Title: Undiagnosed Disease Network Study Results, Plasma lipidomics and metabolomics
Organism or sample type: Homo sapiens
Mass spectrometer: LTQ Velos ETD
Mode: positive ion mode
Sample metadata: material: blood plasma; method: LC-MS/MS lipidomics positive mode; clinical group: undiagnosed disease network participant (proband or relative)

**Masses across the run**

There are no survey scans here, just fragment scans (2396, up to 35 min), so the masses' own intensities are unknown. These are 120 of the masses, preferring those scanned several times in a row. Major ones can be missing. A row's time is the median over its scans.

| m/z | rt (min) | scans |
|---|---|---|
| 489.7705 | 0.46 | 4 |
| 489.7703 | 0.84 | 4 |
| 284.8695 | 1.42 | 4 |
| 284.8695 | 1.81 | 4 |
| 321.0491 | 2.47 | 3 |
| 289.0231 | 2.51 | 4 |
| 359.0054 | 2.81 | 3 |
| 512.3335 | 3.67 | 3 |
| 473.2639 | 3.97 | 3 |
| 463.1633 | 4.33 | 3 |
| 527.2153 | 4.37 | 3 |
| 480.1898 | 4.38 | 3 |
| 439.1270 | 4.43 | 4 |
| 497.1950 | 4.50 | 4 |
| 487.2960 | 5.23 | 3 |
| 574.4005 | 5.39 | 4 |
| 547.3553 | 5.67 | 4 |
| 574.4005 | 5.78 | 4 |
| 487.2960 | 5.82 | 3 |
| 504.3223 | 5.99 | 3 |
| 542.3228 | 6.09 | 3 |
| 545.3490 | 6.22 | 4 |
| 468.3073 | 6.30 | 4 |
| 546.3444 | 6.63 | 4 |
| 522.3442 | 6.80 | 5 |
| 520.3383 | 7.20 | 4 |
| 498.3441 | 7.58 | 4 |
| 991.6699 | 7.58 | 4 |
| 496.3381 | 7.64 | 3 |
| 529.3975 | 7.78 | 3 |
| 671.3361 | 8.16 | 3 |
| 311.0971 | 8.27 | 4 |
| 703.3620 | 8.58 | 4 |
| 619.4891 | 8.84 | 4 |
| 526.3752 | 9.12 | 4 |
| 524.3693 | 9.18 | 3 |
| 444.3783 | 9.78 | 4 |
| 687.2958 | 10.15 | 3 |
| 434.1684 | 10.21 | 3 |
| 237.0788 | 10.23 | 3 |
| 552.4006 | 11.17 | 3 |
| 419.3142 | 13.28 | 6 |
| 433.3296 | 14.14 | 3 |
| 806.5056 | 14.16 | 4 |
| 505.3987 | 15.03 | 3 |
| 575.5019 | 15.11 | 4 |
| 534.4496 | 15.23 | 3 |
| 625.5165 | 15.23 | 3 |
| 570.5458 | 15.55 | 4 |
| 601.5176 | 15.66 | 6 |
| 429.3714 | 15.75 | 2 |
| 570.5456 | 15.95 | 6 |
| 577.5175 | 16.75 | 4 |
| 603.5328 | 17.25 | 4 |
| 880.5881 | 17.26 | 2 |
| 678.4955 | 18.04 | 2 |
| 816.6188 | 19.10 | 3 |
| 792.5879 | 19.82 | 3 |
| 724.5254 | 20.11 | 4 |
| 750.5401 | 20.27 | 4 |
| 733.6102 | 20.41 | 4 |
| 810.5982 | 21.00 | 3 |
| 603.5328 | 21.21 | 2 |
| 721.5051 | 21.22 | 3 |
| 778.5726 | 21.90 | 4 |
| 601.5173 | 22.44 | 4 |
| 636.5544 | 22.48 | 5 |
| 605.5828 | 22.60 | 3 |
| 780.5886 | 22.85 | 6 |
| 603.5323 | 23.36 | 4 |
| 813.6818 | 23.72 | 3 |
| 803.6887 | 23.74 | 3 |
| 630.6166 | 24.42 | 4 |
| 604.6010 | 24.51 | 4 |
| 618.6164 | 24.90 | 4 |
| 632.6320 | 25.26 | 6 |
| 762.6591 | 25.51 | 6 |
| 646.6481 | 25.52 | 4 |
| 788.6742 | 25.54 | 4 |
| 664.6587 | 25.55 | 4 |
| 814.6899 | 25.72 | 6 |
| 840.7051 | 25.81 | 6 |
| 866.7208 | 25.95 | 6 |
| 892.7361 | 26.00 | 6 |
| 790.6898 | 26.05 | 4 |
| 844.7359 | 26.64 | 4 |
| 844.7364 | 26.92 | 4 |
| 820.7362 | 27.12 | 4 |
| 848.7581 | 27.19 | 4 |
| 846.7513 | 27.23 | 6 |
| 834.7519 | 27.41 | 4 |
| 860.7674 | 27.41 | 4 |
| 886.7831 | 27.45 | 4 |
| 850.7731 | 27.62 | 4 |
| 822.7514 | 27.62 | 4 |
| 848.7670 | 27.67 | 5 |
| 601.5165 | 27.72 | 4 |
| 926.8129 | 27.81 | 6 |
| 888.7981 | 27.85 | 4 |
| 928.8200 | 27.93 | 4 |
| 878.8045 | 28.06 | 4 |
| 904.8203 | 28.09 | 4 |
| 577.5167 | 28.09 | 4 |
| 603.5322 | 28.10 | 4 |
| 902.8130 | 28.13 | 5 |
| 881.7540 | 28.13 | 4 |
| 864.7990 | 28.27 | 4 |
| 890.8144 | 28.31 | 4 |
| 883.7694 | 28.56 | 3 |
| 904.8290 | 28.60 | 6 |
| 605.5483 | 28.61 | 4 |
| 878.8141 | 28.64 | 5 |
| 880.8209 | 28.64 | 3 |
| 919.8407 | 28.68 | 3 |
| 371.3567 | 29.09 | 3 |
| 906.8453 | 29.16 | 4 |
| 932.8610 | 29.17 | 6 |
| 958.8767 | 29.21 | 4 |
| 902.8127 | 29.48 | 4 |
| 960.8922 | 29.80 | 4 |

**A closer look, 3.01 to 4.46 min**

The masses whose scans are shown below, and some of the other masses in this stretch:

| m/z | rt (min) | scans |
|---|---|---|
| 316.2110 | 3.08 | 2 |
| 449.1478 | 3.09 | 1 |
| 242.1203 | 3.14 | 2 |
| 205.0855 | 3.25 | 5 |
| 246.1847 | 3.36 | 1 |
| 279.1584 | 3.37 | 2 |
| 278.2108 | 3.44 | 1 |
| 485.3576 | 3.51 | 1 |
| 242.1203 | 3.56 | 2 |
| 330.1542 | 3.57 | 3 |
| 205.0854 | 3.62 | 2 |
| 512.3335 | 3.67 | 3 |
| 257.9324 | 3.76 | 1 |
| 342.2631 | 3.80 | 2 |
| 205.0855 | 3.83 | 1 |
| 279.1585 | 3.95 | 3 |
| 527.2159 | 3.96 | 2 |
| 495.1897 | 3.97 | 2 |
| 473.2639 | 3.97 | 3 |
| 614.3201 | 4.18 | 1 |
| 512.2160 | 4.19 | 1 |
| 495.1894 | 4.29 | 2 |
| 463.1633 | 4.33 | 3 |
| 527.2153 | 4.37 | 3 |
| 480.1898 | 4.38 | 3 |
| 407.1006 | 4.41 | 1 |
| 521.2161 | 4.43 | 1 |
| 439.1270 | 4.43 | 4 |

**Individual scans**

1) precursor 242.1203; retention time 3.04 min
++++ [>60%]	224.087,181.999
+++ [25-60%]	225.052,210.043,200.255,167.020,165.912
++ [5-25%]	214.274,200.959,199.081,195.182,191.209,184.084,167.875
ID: Tentative composition C12H20NO2S+. This scan alone may not settle the call. Much of the strong signal is not assigned to this ion.

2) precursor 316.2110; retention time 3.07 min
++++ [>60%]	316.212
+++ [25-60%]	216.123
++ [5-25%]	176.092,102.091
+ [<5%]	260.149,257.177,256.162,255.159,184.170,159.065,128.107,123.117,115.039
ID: C16H30NO5+; most likely C16H29NO5 as [M+H]+. No structure assigned. (p = 0.77).
Ranked candidates for C16H29NO5 [M+H]+: 0.37 COC(=O)CCC(=O)OCCN1C(C)(C)CC(O)CC1(C)C | 0.17 C=C(CC(=O)OC)OOCCN1C(C)(C)CC(O)CC1(C)C | 0.46 not listed
Fragment ions: m/z 316.212 C16H30NO5+ (precursor) | m/z 260.149 C12H22NO5+ | m/z 216.123 C10H18NO4+ | m/z 176.092 C7H14NO4+ | m/z 159.065 C7H11O4+ | m/z 123.117 C9H15+ | m/z 102.091 C5H12NO+

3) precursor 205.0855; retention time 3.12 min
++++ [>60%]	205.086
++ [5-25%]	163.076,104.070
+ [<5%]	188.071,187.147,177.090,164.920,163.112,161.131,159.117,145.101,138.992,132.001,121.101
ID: Tentative composition C12H13O3+.

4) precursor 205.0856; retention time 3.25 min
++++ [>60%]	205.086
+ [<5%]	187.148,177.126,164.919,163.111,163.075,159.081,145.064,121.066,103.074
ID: Tentative composition C12H13O3+.

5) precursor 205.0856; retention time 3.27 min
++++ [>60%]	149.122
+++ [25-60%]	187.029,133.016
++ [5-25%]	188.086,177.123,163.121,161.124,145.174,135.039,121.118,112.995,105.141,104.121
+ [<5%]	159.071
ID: Tentative composition C12H13O3+. This scan alone may not settle the call. Much of the strong signal is not assigned to this ion.

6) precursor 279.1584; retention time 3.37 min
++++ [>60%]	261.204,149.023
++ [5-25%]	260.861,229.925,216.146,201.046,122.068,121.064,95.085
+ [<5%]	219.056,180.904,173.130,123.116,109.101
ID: C16H23O4+; most likely C16H22O4 as [M+H]+. No structure assigned.

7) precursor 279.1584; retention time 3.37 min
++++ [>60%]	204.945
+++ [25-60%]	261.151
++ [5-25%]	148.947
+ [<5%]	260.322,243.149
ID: The ion is C16H23O4+. This scan alone may not settle the call. Much of the strong signal is not assigned to this ion.

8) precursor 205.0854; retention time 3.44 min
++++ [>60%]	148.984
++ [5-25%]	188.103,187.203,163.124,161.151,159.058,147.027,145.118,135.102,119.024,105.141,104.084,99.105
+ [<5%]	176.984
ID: Tentative composition C12H13O3+. This scan alone may not settle the call. Much of the strong signal is not assigned to this ion.

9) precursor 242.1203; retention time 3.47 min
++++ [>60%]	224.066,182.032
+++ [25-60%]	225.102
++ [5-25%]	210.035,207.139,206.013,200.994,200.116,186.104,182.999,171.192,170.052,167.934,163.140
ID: Tentative composition C12H20NO2S+. This scan alone may not settle the call. Much of the strong signal is not assigned to this ion.

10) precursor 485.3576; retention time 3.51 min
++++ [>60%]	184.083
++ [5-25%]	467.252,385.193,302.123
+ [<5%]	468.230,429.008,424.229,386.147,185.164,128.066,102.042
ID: C26H49N2O6+; most likely C26H48N2O6 as [M+H]+. No structure assigned. This scan alone may not settle the call. (p = 0.83).
Ranked candidates for C26H48N2O6 [M+H]+: 0.40 CC1(C)CC(OC(=O)CCC(=O)OC2CC(C)(C)N(CCO)C(C)(C)C2)CC(C)(C)N1CCO | 0.04 CCON1C(C)(C)CC(OC(=O)CCC(=O)OC2CC(C)(C)N(OCC)C(C)(C)C2)CC1(C)C | 0.56 not listed
Fragment ions: m/z 184.083 C8H12N2O3+•

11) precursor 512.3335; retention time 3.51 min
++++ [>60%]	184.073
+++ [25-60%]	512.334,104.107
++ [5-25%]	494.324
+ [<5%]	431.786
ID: Tentatively the lipid LPC 16:0;O (C24H50NO8P, [M+H]+). Another ion of the same compound would help confirm this. (p = 0.77).
Fragment ions: m/z 512.334 C24H51NO8P+ (precursor) | m/z 494.324 C24H49NO7P+ | m/z 184.073 C5H15NO4P+ | m/z 104.107 C5H14NO+

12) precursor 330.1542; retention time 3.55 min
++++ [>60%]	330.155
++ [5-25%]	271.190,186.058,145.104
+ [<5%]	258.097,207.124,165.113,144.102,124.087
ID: Small ions: 165.113 C8H13N4+, 144.102 C7H14NO2+. No confident formula. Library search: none.

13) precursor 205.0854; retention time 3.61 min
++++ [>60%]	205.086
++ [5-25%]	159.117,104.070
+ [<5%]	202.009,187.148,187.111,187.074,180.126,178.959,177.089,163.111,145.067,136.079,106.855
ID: Tentative composition C12H13O3+. This scan alone may not settle the call.

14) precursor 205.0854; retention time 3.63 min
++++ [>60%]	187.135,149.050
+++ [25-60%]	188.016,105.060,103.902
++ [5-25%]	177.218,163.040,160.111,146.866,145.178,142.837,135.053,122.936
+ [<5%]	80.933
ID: Tentative composition C12H13O3+. This scan alone may not settle the call. Much of the strong signal is not assigned to this ion.

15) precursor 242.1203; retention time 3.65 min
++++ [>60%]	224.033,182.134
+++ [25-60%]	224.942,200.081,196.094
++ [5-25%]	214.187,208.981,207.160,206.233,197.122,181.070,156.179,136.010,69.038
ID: Tentative composition C12H20NO2S+. This scan alone may not settle the call. Much of the strong signal is not assigned to this ion.

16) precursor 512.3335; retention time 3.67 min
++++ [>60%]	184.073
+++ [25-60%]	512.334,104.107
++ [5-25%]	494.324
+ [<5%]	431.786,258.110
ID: Tentatively the lipid LPC 16:0;O (C24H50NO8P, [M+H]+). (p = 0.99).
Fragment ions: m/z 512.334 C24H51NO8P+ (precursor) | m/z 494.324 C24H49NO7P+ | m/z 184.073 C5H15NO4P+ | m/z 104.107 C5H14NO+

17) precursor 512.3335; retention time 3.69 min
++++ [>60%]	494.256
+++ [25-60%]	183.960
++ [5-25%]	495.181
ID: The ion is C24H51NO8P+. This scan alone may not settle the call. Much of the strong signal is not assigned to this ion.

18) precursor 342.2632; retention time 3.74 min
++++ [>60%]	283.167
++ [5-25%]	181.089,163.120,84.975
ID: Tentative composition C19H36NO4+. This scan alone may not settle the call. Much of the strong signal is not assigned to this ion.

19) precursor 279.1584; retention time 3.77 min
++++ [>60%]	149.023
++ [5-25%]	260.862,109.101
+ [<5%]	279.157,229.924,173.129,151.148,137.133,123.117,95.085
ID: Tentatively Dibutyl phthalate, CCCCOC(=O)c1ccccc1C(=O)OCCCC or a related isomer (C16H22O4, [M+H]+). (p = 0.51). Class: Benzene and substituted derivatives.
Fragment ions: m/z 279.157 C16H23O4+ (precursor) | m/z 149.023 C8H5O3+ | m/z 109.101 C8H13+ | m/z 95.085 C7H11+

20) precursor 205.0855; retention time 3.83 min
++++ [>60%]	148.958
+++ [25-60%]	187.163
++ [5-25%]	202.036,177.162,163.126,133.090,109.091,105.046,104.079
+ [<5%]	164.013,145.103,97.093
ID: Tentative composition C12H13O3+. This scan alone may not settle the call. Much of the strong signal is not assigned to this ion.

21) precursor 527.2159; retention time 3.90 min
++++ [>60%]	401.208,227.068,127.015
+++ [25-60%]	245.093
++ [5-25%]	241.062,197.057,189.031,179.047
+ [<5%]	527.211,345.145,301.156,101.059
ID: C22H41O10P2+; most likely C22H40O10P2 as [M+H]+. No structure assigned. (p = 0.81).
Ranked candidates for C22H40O10P2 [M+H]+: 0.14 COP(=O)(OC)OCC(CO)(CO)COP(=O)(OC)Oc1ccc(C(C)(C)C)cc1C(C)(C)C (in silico) | 0.86 not listed
Fragment ions: m/z 527.211 C22H41O10P2+ (precursor) | m/z 401.208 C20H34O6P+ | m/z 245.093 C11H18O4P+ | m/z 241.062 C11H14O4P+ | m/z 227.068 C7H16O6P+ | m/z 197.057 C6H14O5P+ | m/z 189.031 C7H10O4P+ | m/z 179.047 C6H12O4P+ | m/z 127.015 C2H8O4P+

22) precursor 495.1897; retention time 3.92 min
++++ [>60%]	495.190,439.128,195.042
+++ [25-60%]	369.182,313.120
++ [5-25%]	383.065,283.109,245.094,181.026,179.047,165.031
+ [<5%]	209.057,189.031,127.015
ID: Losses from the precursor: C4H8 to 439.128. Candidate ion formulas, none certain: C21H37O9P2+, score 0.80. If right, neutral C21H36O9P2, [M+H]+. If C21H37O9P2+: fragment formulas: 439.128 C17H29O9P2+, 383.065 C13H21O9P2+, 369.182 C19H30O5P+, 313.120 C15H22O5P+, 283.109 C14H20O4P+, 245.094 C11H18O4P+, 195.042 C6H12O5P+, 181.026 C5H10O5P+, 179.047 C6H12O4P+, 165.031 C5H10O4P+, 127.015 C2H8O4P+. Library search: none.

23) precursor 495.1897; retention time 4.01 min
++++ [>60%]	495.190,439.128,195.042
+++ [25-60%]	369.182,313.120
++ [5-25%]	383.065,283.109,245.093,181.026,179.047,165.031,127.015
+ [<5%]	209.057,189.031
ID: Losses from the precursor: C4H8 to 439.128. Candidate ion formulas, none certain: C21H37O9P2+, score 0.77. If right, neutral C21H36O9P2, [M+H]+. If C21H37O9P2+: fragments: 439.128 C17H29O9P2+, 383.065 C13H21O9P2+, 369.182 C19H30O5P+, 313.120 C15H22O5P+, 283.109 C14H20O4P+, 245.093 C11H18O4P+, 195.042 C6H12O5P+, 181.026 C5H10O5P+, 179.047 C6H12O4P+, 165.031 C5H10O4P+, 127.015 C2H8O4P+. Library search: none.

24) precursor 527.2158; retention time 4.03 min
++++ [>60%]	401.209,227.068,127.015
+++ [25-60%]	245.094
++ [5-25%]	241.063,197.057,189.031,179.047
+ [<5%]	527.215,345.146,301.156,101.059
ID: C22H41O10P2+; most likely C22H40O10P2 as [M+H]+. No structure assigned. (p = 0.81).
Ranked candidates for C22H40O10P2 [M+H]+: 0.14 COP(=O)(OC)OCC(CO)(CO)COP(=O)(OC)Oc1ccc(C(C)(C)C)cc1C(C)(C)C (in silico) | 0.86 not listed
Fragment ions: m/z 527.215 C22H41O10P2+ (precursor) | m/z 401.209 C20H34O6P+ | m/z 245.094 C11H18O4P+ | m/z 241.063 C11H14O4P+ | m/z 227.068 C7H16O6P+ | m/z 197.057 C6H14O5P+ | m/z 189.031 C7H10O4P+ | m/z 179.047 C6H12O4P+ | m/z 127.015 C2H8O4P+ | m/z 101.059 C5H9O2+

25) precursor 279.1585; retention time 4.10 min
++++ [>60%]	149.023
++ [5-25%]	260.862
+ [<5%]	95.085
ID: Tentatively Dibutyl phthalate, CCCCOC(=O)c1ccccc1C(=O)OCCCC or a related isomer (C16H22O4, [M+H]+). (p = 0.51).
Fragment ions: m/z 149.023 C8H5O3+

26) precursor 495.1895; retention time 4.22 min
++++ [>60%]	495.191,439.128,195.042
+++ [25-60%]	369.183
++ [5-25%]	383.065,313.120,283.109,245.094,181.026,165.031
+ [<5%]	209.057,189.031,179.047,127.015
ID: Losses from the precursor: C4H8 to 439.128. Candidate ion formulas, none certain: C21H37O9P2+, score 0.86. If right, neutral C21H36O9P2, [M+H]+. If C21H37O9P2+: fragment formulas: 439.128 C17H29O9P2+, 383.065 C13H21O9P2+, 369.183 C19H30O5P+, 313.120 C15H22O5P+, 283.109 C14H20O4P+, 245.094 C11H18O4P+, 195.042 C6H12O5P+, 181.026 C5H10O5P+, 179.047 C6H12O4P+, 165.031 C5H10O4P+, 127.015 C2H8O4P+. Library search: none.

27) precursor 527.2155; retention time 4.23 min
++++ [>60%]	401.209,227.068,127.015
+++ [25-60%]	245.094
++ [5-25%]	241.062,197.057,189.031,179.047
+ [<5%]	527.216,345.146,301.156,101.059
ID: C22H41O10P2+; most likely C22H40O10P2 as [M+H]+. No structure assigned. (p = 0.81).
Ranked candidates for C22H40O10P2 [M+H]+: 0.14 COP(=O)(OC)OCC(CO)(CO)COP(=O)(OC)Oc1ccc(C(C)(C)C)cc1C(C)(C)C (in silico) | 0.86 not listed
Fragment ions: m/z 527.216 C22H41O10P2+ (precursor) | m/z 401.209 C20H34O6P+ | m/z 245.094 C11H18O4P+ | m/z 241.062 C11H14O4P+ | m/z 227.068 C7H16O6P+ | m/z 197.057 C6H14O5P+ | m/z 189.031 C7H10O4P+ | m/z 179.047 C6H12O4P+ | m/z 127.015 C2H8O4P+ | m/z 101.059 C5H9O2+

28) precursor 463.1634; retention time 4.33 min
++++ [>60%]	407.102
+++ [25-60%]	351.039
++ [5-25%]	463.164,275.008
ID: Losses from the precursor: C4H8 to 407.102. Candidate ion formulas, none certain: C20H33O8P2+, score 0.38. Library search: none.

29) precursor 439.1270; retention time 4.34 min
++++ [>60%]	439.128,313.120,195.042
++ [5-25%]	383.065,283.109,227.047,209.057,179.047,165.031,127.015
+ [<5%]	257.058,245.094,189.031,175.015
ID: Candidate ion formulas, none certain: C17H29O9P2+, score 0.57; C22H25NaO6P+, score 0.26. If right, neutral C17H28O9P2, [M+H]+. If C17H29O9P2+: assigned product ions: 383.065 C13H21O9P2+, 313.120 C15H22O5P+, 283.109 C14H20O4P+, 245.094 C11H18O4P+, 227.047 C10H12O4P+, 209.057 C7H14O5P+, 195.042 C6H12O5P+, 189.031 C7H10O4P+, 179.047 C6H12O4P+, 165.031 C5H10O4P+, 127.015 C2H8O4P+. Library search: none.

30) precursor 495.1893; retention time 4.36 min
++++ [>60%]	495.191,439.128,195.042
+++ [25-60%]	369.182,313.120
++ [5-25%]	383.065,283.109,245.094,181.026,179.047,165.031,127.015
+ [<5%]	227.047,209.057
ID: Losses from the precursor: C4H8 to 439.128. Candidate ion formulas, none certain: C21H37O9P2+, score 0.87. If right, neutral C21H36O9P2, [M+H]+. If C21H37O9P2+: fragment formulas: 439.128 C17H29O9P2+, 383.065 C13H21O9P2+, 369.182 C19H30O5P+, 313.120 C15H22O5P+, 283.109 C14H20O4P+, 245.094 C11H18O4P+, 209.057 C7H14O5P+, 195.042 C6H12O5P+, 181.026 C5H10O5P+, 179.047 C6H12O4P+, 165.031 C5H10O4P+, 127.015 C2H8O4P+. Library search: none.

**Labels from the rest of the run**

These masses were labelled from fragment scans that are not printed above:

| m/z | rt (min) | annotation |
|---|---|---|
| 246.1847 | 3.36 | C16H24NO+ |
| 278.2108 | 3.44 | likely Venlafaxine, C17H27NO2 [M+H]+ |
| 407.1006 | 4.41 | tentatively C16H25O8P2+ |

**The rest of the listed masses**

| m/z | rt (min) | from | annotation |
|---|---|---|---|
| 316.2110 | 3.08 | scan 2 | probably C16H29NO5 [M+H]+ |
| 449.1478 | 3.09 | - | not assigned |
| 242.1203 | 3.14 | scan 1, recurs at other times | tentatively C12H20NO2S+ (the spectrum may be mixed) (perhaps background, or a peak's tail) |
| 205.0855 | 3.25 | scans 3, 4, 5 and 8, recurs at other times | tentatively C12H13O3+ (perhaps background, or a peak's tail) |
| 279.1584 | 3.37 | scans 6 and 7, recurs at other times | probably C16H22O4 [M+H]+ (perhaps background, or a peak's tail) |
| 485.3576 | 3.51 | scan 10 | probably C26H48N2O6 [M+H]+ |
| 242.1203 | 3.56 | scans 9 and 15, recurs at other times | tentatively C12H20NO2S+ (the spectrum may be mixed) (perhaps background, or a peak's tail) |
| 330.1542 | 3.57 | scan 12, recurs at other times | not assigned (perhaps background, or a peak's tail) |
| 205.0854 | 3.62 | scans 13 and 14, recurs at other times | tentatively C12H13O3+ (perhaps background, or a peak's tail) |
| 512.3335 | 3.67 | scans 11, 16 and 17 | tentatively LPC 16:0;O, C24H50NO8P [M+H]+ |
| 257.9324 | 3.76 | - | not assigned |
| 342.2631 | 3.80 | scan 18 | tentatively C19H36NO4+ (the spectrum may be mixed) |
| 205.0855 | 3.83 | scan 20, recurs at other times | tentatively C12H13O3+ (the spectrum may be mixed) (perhaps background, or a peak's tail) |
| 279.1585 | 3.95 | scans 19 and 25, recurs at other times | tentatively Dibutyl phthalate or an isomer, C16H22O4 [M+H]+, usually a lab contaminant (perhaps background, or a peak's tail) |
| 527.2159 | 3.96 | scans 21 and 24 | probably C22H40O10P2 [M+H]+ |
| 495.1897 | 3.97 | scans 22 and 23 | not assigned |
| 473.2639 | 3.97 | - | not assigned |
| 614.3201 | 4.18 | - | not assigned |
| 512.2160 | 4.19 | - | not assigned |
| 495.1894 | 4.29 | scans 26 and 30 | not assigned |
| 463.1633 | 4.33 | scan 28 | not assigned |
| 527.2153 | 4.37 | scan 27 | probably C22H40O10P2 [M+H]+ |
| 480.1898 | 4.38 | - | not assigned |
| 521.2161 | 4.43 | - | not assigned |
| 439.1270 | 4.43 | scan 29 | not assigned |